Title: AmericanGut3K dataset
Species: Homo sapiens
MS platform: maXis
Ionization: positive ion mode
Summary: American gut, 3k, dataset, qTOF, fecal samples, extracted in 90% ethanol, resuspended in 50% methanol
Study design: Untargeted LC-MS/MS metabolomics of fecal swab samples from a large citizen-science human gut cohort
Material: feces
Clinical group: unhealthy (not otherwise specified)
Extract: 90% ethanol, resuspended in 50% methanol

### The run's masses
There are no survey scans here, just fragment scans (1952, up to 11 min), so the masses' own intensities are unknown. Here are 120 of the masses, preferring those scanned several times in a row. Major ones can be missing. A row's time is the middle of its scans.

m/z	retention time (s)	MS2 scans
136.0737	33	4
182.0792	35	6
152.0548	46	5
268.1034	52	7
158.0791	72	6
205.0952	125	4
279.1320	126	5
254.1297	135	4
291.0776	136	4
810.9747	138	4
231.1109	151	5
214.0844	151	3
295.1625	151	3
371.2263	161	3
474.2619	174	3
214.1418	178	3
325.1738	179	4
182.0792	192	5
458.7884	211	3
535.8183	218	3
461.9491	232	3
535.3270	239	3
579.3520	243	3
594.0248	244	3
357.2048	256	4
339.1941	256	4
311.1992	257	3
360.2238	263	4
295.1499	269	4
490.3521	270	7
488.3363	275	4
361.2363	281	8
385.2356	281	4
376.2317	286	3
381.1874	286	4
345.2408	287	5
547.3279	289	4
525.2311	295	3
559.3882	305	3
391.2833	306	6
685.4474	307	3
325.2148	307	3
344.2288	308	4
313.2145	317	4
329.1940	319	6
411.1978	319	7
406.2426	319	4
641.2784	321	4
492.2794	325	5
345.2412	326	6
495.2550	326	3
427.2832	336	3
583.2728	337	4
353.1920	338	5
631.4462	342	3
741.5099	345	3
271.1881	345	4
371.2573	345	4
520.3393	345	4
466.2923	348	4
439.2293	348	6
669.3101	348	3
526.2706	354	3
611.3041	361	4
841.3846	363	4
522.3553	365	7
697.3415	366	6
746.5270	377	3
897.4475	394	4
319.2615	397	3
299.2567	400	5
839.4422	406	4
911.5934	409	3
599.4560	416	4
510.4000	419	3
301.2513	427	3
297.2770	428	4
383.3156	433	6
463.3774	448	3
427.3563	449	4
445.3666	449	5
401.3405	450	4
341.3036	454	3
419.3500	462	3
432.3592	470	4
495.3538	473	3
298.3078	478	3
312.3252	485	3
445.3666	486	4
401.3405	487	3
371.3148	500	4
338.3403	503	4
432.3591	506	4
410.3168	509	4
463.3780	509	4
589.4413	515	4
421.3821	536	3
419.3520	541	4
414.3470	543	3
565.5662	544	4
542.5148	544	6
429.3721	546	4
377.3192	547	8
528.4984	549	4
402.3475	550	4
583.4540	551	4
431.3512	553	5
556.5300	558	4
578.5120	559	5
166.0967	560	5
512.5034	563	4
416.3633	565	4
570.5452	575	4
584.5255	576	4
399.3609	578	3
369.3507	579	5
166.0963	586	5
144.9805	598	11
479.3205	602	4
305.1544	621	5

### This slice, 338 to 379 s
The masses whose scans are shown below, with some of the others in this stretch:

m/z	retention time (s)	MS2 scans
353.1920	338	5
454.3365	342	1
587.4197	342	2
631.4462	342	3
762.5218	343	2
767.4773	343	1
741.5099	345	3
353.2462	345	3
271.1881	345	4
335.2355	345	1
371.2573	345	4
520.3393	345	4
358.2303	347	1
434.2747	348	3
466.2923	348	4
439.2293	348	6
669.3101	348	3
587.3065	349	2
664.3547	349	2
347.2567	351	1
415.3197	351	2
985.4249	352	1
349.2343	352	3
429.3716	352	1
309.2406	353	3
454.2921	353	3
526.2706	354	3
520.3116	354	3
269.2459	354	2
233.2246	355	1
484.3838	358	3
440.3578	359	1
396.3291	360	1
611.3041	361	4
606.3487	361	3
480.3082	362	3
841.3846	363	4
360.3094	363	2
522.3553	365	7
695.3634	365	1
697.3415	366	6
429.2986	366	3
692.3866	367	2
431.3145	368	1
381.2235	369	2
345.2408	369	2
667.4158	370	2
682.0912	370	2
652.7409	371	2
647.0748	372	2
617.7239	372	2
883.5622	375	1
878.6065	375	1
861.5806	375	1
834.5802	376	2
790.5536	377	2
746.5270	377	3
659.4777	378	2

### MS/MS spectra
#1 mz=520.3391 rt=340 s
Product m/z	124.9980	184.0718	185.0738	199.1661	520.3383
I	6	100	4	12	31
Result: Likely the lipid LPC 18:2 (C26H50NO7P, [M+H]+). Estimated probability 0.82.
Assigned peaks: 124.9980 C2H6O4P+ | 184.0718 C5H15NO4P+ | 199.1661 C12H23O2+ | 520.3383 C26H51NO7P+ (precursor)

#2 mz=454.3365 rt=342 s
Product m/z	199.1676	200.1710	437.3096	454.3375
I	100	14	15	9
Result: Likely CCCCCCCCCC(=O)OCCOCCOCCOCCOCCOCCO (C22H44O8, [M+NH4]+). Estimated probability 0.77.
Assigned peaks: 199.1676 C12H23O2+ from *CCOC(=O)CCCCCCCCC | 437.3096 C22H45O8+ loss of NH3 | 454.3375 C22H48NO8+ (precursor)
Ranked candidates for C22H44O8 [M+NH4]+: CCCCCCCCCC(=O)OCCOCCOCCOCCOCCOCCO (0.77) | none of these (0.23)

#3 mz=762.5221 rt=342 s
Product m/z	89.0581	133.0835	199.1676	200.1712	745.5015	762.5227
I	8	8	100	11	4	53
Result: Likely CCCCCCCCCC(=O)OCCOCCOCCOCCOCCOCCOCCOCCOCCOCCOCCOCCOCCO (C36H72O15, [M+NH4]+). Estimated probability 0.73.
Assigned peaks: 89.0581 C4H9O2+ from *CCOCCO | 133.0835 C6H13O3+ from *CCOCCOCCO | 199.1676 C12H23O2+ from *CCOC(=O)CCCCCCCCC | 762.5227 C36H76NO15+ (precursor)
Ranked candidates for C36H72O15 [M+NH4]+: CCCCCCCCCC(=O)OCCOCCOCCOCCOCCOCCOCCOCCOCCOCCOCCOCCOCCO (0.73) | none of these (0.27)

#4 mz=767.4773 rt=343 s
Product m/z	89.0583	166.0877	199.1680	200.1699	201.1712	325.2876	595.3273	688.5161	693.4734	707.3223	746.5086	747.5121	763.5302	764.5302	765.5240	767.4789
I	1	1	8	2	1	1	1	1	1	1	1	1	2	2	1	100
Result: Comes out with scan 3, and together they fit one molecule, C36H72O15, as [M+NH4]+ there and [M+Na]+ here. Tentatively CCCCCCCCCC(=O)OCCOCCOCCOCCOCCOCCOCCOCCOCCOCCOCCOCCOCCO (C36H72O15, [M+Na]+). Estimated probability 0.61.
Assigned peaks: 89.0583 C4H9O2+ | 199.1680 C12H23O2+ | 595.3273 C26H52NaO13+ loss of C10H20O2 | 767.4789 C36H72NaO15+ (precursor)
Ranked candidates for C36H72O15 [M+Na]+: CCCCCCCCCC(=O)OCCOCCOCCOCCOCCOCCOCCOCCOCCOCCOCCOCCOCCO (0.61) | none of these (0.39)

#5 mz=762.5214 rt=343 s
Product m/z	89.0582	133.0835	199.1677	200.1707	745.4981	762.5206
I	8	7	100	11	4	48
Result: Likely CCCCCCCCCC(=O)OCCOCCOCCOCCOCCOCCOCCOCCOCCOCCOCCOCCOCCO (C36H72O15, [M+NH4]+). Estimated probability 0.73. Likely class: Fatty Acyls.
Assigned peaks: 89.0582 C4H9O2+ from *CCOCCO | 133.0835 C6H13O3+ from *CCOCCOCCO | 199.1677 C12H23O2+ from *CCOC(=O)CCCCCCCCC | 762.5206 C36H76NO15+ (precursor)
Ranked candidates for C36H72O15 [M+NH4]+: CCCCCCCCCC(=O)OCCOCCOCCOCCOCCOCCOCCOCCOCCOCCOCCOCCOCCO (0.73) | none of these (0.27)

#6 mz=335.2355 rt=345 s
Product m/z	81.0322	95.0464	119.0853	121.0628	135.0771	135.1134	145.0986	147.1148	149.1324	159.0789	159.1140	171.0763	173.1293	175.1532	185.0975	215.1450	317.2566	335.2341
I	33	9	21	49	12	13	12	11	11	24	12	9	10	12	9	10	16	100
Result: Best ion formula, uncertain: C24H31O+. Another ion of the same compound would help confirm this. Estimated probability 0.72.
Assigned peaks: 81.0322 C5H5O+ | 119.0853 C9H11+ | 121.0628 C8H9O+ | 145.0986 C11H13+ loss of C13H18O | 147.1148 C11H15+ loss of C13H16O | 149.1324 C11H17+ loss of C13H14O | 159.0789 C11H11O+ loss of C13H20 | 159.1140 C12H15+ loss of C12H16O | 173.1293 C13H17+ loss of C11H14O | 335.2341 C24H31O+ (precursor)

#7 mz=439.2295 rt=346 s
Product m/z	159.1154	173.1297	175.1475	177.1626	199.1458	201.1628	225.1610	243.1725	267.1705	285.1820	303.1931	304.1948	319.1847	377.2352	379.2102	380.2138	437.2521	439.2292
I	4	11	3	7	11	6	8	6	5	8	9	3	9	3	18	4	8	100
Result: Best ion formula, uncertain: C21H36NaO8+. This scan alone may not settle the call. Estimated probability 0.79.
Assigned peaks: 159.1154 C12H15+ | 175.1475 C13H19+ | 177.1626 C13H21+ | 201.1628 C15H21+ | 243.1725 C15H24NaO+ loss of C6H12O7 | 267.1705 C19H23O+ | 439.2292 C21H36NaO8+ (precursor)

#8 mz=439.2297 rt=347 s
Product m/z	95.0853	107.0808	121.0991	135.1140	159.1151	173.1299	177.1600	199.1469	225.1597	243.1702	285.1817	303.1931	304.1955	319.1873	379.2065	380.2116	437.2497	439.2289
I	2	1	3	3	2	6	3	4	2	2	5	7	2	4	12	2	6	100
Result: Best ion formula, uncertain: C21H36NaO8+. This scan alone may not settle the call. Estimated probability 0.78.
Assigned peaks: 95.0853 C7H11+ | 159.1151 C12H15+ | 199.1469 C15H19+ | 243.1702 C15H24NaO+ loss of C6H12O7 | 379.2065 C19H32NaO6+ loss of C2H4O2 | 439.2289 C21H36NaO8+ (precursor)

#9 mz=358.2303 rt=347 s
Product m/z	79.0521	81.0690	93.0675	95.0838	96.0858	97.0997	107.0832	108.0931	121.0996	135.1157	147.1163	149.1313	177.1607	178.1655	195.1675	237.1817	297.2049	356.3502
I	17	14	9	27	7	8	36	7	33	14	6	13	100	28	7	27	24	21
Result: Low-mass fragments fit 97.0997 C7H13+. Ranked ion formulas (unconfirmed): C17H32N3O5+ 0.13.

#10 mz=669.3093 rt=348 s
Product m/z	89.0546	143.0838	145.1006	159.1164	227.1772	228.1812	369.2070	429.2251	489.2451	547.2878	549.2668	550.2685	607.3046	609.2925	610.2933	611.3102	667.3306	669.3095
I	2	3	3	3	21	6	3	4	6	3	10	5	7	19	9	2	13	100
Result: Best ion formula, uncertain: C31H50NaO14+. Estimated probability 0.71.
Assigned peaks: 143.0838 C11H11+ | 145.1006 C11H13+ | 159.1164 C12H15+ | 369.2070 C16H33O9+ | 489.2451 C25H38NaO8+ loss of C6H12O6 | 607.3046 C30H48NaO11+ loss of CH2O3 | 669.3095 C31H50NaO14+ (precursor)

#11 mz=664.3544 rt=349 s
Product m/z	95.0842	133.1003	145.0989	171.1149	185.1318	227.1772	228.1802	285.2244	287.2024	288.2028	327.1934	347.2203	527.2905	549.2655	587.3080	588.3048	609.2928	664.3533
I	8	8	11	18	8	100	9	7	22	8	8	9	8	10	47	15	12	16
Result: Best ion formula, uncertain: C31H54NO14+. Another ion of the same compound would help confirm this. Estimated probability 0.73.
Assigned peaks: 95.0842 C7H11+ | 133.1003 C10H13+ | 145.0989 C11H13+ | 171.1149 C13H15+ | 185.1318 C14H17+ | 227.1772 C17H23+ | 327.1934 C21H27O3+ | 347.2203 C21H31O4+ | 549.2655 C29H41O10+ | 664.3533 C31H54NO14+ (precursor)

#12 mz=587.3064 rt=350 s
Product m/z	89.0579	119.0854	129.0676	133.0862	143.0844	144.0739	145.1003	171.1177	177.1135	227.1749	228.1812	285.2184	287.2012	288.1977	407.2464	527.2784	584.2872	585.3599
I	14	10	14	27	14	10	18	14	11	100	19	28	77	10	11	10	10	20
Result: Best ion formula, uncertain: C29H47O12+. This scan alone may not settle the call. Estimated probability 0.77.
Assigned peaks: 89.0579 C4H9O2+ | 119.0854 C9H11+ | 129.0676 C10H9+ | 133.0862 C6H13O3+ | 143.0844 C11H11+ | 145.1003 C11H13+ | 227.1749 C17H23+ | 285.2184 C20H29O+ | 287.2012 C19H27O2+ | 527.2784 C27H43O10+ loss of C2H4O2

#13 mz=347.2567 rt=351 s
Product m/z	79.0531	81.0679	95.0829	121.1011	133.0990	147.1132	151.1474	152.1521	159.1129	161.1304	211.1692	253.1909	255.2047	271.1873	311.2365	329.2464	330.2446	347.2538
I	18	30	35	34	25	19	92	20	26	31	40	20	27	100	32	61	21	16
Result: The ion is C22H35O3+. Estimated probability 0.93.
Assigned peaks: 79.0531 C6H7+ | 81.0679 C6H9+ | 95.0829 C7H11+ | 121.1011 C9H13+ | 133.0990 C10H13+ | 151.1474 C11H19+ loss of C11H16O3 | 161.1304 C12H17+ loss of C10H18O3 | 211.1692 C13H23O2+ loss of C9H12O | 253.1909 C19H25+ | 311.2365 C22H31O+ loss of 2 H2O | 329.2464 C22H33O2+ loss of H2O | 347.2538 C22H35O3+ (precursor)

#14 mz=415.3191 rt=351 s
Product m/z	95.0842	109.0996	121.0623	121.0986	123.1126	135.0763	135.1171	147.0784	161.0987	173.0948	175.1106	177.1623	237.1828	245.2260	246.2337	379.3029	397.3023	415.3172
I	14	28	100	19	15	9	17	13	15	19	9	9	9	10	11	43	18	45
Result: Best ion formula, uncertain: C27H43O3+. Estimated probability 0.89.
Assigned peaks: 95.0842 C7H11+ | 109.0996 C8H13+ | 121.0623 C8H9O+ | 121.0986 C9H13+ | 135.1171 C10H15+ | 147.0784 C10H11O+ | 173.0948 C12H13O+ | 175.1106 C12H15O+ | 177.1623 C13H21+ | 237.1828 C15H25O2+ loss of C12H18O | 245.2260 C18H29+ loss of C9H14O3 | 397.3023 C27H41O2+ loss of H2O | 415.3172 C27H43O3+ (precursor)

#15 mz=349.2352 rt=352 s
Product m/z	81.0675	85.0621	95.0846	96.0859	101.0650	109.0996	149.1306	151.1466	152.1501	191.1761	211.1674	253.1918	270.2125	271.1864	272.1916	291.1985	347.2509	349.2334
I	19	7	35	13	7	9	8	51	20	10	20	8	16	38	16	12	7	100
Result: Best ion formula, uncertain: C21H33O4+. Estimated probability 0.89.
Assigned peaks: 81.0675 C6H9+ | 95.0846 C7H11+ | 109.0996 C8H13+ | 149.1306 C11H17+ | 151.1466 C11H19+ loss of C10H14O4 | 191.1761 C14H23+ loss of C7H10O4 | 211.1674 C13H23O2+ loss of C8H10O2 | 253.1918 C19H25+ | 271.1864 C15H27O4+ loss of C6H6 | 349.2334 C21H33O4+ (precursor)
Ranked candidates for C21H32O4 [M+H]+: CC(=O)OC1CC2C3CCC4CCCCC4(C)C3CCC2(C)OC1=O (0.21) | CC12CCCC1C1CCC3CC(OC(=O)C(=O)O)CCC3(C)C1CC2 (0.18) | CC(OC(=O)C12CCC(C)(C(=O)O1)C2(C)C)C12CCCC(C)(C)C1C2 (0.08) | none of these (0.53)

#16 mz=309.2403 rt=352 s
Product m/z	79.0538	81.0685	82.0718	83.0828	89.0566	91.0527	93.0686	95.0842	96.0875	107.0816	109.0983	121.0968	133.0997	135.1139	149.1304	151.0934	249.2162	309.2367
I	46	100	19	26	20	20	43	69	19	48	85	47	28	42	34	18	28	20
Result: The ion is C19H33O3+. This scan alone may not settle the call. Estimated probability 0.98.
Assigned peaks: 79.0538 C6H7+ | 81.0685 C6H9+ | 91.0527 C7H7+ | 93.0686 C7H9+ | 95.0842 C7H11+ | 133.0997 C10H13+ loss of C9H20O3 | 135.1139 C10H15+ loss of C9H18O3 | 149.1304 C11H17+ loss of C8H16O3 | 309.2367 C19H33O3+ (precursor)

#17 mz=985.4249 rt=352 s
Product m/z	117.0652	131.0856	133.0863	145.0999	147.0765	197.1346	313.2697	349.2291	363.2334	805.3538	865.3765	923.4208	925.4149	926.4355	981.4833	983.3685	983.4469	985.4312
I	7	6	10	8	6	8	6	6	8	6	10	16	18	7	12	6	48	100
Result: Mass differences fit C6H12O6 to 805.3538.

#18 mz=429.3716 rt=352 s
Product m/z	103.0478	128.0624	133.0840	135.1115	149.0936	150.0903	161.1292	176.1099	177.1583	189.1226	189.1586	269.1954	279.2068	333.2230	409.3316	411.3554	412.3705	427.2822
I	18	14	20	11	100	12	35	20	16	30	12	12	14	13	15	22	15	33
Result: Best ion formula, uncertain: C29H49O2+. Some main peaks are unassigned, so the spectrum may be mixed.

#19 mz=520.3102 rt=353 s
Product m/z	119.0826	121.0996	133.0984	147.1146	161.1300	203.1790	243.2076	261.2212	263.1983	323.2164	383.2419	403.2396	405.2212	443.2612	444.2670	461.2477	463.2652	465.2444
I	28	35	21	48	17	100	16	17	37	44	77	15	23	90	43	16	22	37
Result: Best ion formula, uncertain: C25H46NO10+. This scan alone may not settle the call. Estimated probability 0.81.
Assigned peaks: 121.0996 C9H13+ | 133.0984 C10H13+ | 147.1146 C11H15+ | 161.1300 C12H17+ | 203.1790 C15H23+ | 243.2076 C18H27+ | 261.2212 C18H29O+ | 263.1983 C17H27O2+ | 323.2164 C19H31O4+ loss of C6H15NO6 | 383.2419 C21H35O6+ loss of C4H11NO4 | 405.2212 C23H33O6+ | 443.2612 C23H39O8+ loss of C2H7NO2

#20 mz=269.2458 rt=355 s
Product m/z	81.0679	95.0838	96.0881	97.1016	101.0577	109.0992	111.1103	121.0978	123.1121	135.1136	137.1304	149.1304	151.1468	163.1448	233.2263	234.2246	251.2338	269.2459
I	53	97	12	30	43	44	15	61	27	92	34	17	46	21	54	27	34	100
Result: The ion is C17H33O2+. Estimated probability 1.00.
Assigned peaks: 81.0679 C6H9+ loss of C11H24O2 | 95.0838 C7H11+ loss of C10H22O2 | 97.1016 C7H13+ loss of C10H20O2 | 101.0577 C5H9O2+ loss of C12H24 | 109.0992 C8H13+ loss of C9H20O2 | 137.1304 C10H17+ loss of C7H16O2 | 151.1468 C11H19+ loss of C6H14O2 | 233.2263 C17H29+ loss of 2 H2O | 251.2338 C17H31O+ loss of H2O | 269.2459 C17H33O2+ (precursor)

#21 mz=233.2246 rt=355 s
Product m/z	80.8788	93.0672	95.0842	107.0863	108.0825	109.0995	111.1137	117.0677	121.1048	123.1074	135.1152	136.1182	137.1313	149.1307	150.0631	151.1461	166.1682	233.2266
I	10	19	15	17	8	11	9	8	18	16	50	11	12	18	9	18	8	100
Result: Best ion formula, uncertain: C17H29+. Estimated probability 0.88.
Assigned peaks: 93.0672 C7H9+ loss of C10H20 | 95.0842 C7H11+ loss of C10H18 | 107.0863 C8H11+ loss of C9H18 | 109.0995 C8H13+ loss of C9H16 | 135.1152 C10H15+ loss of C7H14 | 137.1313 C10H17+ loss of C7H12 | 149.1307 C11H17+ loss of C6H12 | 151.1461 C11H19+ loss of C6H10 | 233.2266 C17H29+ (precursor)

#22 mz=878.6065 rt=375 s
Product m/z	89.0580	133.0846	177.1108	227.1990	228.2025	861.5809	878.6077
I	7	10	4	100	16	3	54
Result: Likely CCCCCCCCCCCC(=O)OCCOCCOCCOCCOCCOCCOCCOCCOCCOCCOCCOCCOCCOCCOCCO or a close isomer (C42H84O17, [M+NH4]+). Estimated probability 0.76.
Assigned peaks: 89.0580 C4H9O2+ | 133.0846 C6H13O3+ | 177.1108 C8H17O4+ | 227.1990 C14H27O2+ | 878.6077 C42H88NO17+ (precursor)

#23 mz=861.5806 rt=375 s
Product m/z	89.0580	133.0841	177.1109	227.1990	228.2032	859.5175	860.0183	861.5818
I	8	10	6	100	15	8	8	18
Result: Appears at about the same time as scan 22, and together they fit one molecule, C42H84O17, as [M+NH4]+ there and [M+H]+ here. Tentatively CCCCCCCCCCCC(=O)OCCOCCOCCOCCOCCOCCOCCOCCOCCOCCOCCOCCOCCOCCOCCO or a related isomer (C42H84O17, [M+H]+). Estimated probability 0.62.
Assigned peaks: 89.0580 C4H9O2+ | 133.0841 C6H13O3+ | 177.1109 C8H17O4+ | 227.1990 C14H27O2+

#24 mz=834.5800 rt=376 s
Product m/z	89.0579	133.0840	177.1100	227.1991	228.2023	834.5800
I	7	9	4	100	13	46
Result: Likely CCCCCCCCCCCC(=O)OCCOCCOCCOCCOCCOCCOCCOCCOCCOCCOCCOCCOCCOCCO or a close isomer (C40H80O16, [M+NH4]+). Estimated probability 0.76. Likely class: Fatty Acyls.
Assigned peaks: 89.0579 C4H9O2+ | 133.0840 C6H13O3+ | 227.1991 C14H27O2+ | 834.5800 C40H84NO16+ (precursor)

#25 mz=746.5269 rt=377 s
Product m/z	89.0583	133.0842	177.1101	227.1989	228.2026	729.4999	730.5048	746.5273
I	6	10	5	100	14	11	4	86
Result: Likely CCCCCCCCCCCC(=O)OCCOCCOCCOCCOCCOCCOCCOCCOCCOCCOCCOCCO or a close isomer (C36H72O14, [M+NH4]+). Estimated probability 0.72.
Assigned peaks: 89.0583 C4H9O2+ | 133.0842 C6H13O3+ | 177.1101 C8H17O4+ | 227.1989 C14H27O2+ | 729.4999 C36H73O14+ loss of NH3 | 746.5273 C36H76NO14+ (precursor)

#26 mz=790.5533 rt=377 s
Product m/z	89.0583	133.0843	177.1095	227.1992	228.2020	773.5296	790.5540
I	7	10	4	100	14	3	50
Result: Likely CCCCCCCCCCCC(=O)OCCOCCOCCOCCOCCOCCOCCOCCOCCOCCOCCOCCOCCO or a close isomer (C38H76O15, [M+NH4]+). Estimated probability 0.74.
Assigned peaks: 89.0583 C4H9O2+ | 133.0843 C6H13O3+ | 227.1992 C14H27O2+ | 790.5540 C38H80NO15+ (precursor)

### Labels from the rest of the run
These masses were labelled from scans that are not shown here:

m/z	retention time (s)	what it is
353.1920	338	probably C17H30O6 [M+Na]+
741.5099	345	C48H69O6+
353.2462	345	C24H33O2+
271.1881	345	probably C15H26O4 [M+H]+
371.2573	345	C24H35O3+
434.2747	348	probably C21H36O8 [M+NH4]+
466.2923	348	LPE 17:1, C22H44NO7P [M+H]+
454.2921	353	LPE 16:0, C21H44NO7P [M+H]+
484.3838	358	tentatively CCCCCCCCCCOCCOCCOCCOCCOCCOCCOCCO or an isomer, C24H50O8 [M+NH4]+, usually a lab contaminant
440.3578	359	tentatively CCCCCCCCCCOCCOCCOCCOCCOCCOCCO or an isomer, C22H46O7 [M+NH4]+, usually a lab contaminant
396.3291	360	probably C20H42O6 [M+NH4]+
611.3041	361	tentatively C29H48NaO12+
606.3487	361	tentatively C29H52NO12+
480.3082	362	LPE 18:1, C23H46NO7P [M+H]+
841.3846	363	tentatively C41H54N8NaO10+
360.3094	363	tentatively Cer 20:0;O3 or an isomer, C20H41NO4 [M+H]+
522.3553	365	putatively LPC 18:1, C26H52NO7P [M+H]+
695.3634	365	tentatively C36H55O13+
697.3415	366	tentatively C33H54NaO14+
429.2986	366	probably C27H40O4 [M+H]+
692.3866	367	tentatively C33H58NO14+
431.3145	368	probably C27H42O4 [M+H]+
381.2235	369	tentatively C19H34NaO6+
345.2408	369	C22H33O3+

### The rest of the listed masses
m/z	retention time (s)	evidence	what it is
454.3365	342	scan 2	likely CCCCCCCCCC(=O)OCCOCCOCCOCCOCCOCCO, C22H44O8 [M+NH4]+, usually a lab contaminant
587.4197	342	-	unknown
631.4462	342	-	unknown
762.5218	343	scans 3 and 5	likely CCCCCCCCCC(=O)OCCOCCOCCOCCOCCOCCOCCOCCOCCOCCOCCOCCOCCO, C36H72O15 [M+NH4]+, usually a lab contaminant
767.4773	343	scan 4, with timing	probably [M+Na]+ of the molecule that gives 762.5218 (C36H72O15), usually a lab contaminant
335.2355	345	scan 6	tentatively C24H31O+
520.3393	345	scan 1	likely LPC 18:2, C26H50NO7P [M+H]+
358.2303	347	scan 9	unknown
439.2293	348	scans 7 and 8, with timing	probably [M+Na]+ of the molecule that gives 434.2747 (C21H36O8)
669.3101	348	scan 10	tentatively C31H50NaO14+
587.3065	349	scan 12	tentatively C29H47O12+
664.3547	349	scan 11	tentatively C31H54NO14+
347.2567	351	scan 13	C22H35O3+
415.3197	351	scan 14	tentatively C27H43O3+
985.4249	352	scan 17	unknown
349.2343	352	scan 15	tentatively C21H33O4+
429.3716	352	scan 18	tentatively C29H49O2+ (the spectrum may be mixed)
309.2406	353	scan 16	probably C19H33O3+
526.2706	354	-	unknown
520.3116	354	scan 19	tentatively C25H46NO10+
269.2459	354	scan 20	C17H33O2+
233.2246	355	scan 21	tentatively C17H29+
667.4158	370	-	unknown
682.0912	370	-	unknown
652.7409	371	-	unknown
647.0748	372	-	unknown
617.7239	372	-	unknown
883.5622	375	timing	probably [M+Na]+ of the molecule that gives 878.6065 (C42H84O17), usually a lab contaminant
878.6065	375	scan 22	likely CCCCCCCCCCCC(=O)OCCOCCOCCOCCOCCOCCOCCOCCOCCOCCOCCOCCOCCOCCOCCO or an isomer, C42H84O17 [M+NH4]+, usually a lab contaminant
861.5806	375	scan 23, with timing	probably [M+H]+ of the molecule that gives 878.6065 (C42H84O17), usually a lab contaminant
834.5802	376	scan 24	likely CCCCCCCCCCCC(=O)OCCOCCOCCOCCOCCOCCOCCOCCOCCOCCOCCOCCOCCOCCO or an isomer, C40H80O16 [M+NH4]+, usually a lab contaminant
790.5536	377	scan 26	likely CCCCCCCCCCCC(=O)OCCOCCOCCOCCOCCOCCOCCOCCOCCOCCOCCOCCOCCO or an isomer, C38H76O15 [M+NH4]+, usually a lab contaminant
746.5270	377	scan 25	likely CCCCCCCCCCCC(=O)OCCOCCOCCOCCOCCOCCOCCOCCOCCOCCOCCOCCO or an isomer, C36H72O14 [M+NH4]+, usually a lab contaminant
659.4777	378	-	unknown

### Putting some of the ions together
- At 343 s, 2 masses probably come from one molecule, likely CCCCCCCCCC(=O)OCCOCCOCCOCCOCCOCCOCCOCCOCCOCCOCCOCCOCCO (C36H72O15), usually a lab contaminant: 762.5218 [M+NH4]+ and 767.4773 [M+Na]+.
- At 348 s, 2 masses probably come from one molecule, C21H36O8: 434.2747 [M+NH4]+ and 439.2293 [M+Na]+.
- At 375 s, 3 masses probably come from one molecule, likely CCCCCCCCCCCC(=O)OCCOCCOCCOCCOCCOCCOCCOCCOCCOCCOCCOCCOCCOCCOCCO or an isomer (C42H84O17), usually a lab contaminant: 878.6065 [M+NH4]+, 861.5806 [M+H]+ and 883.5622 [M+Na]+.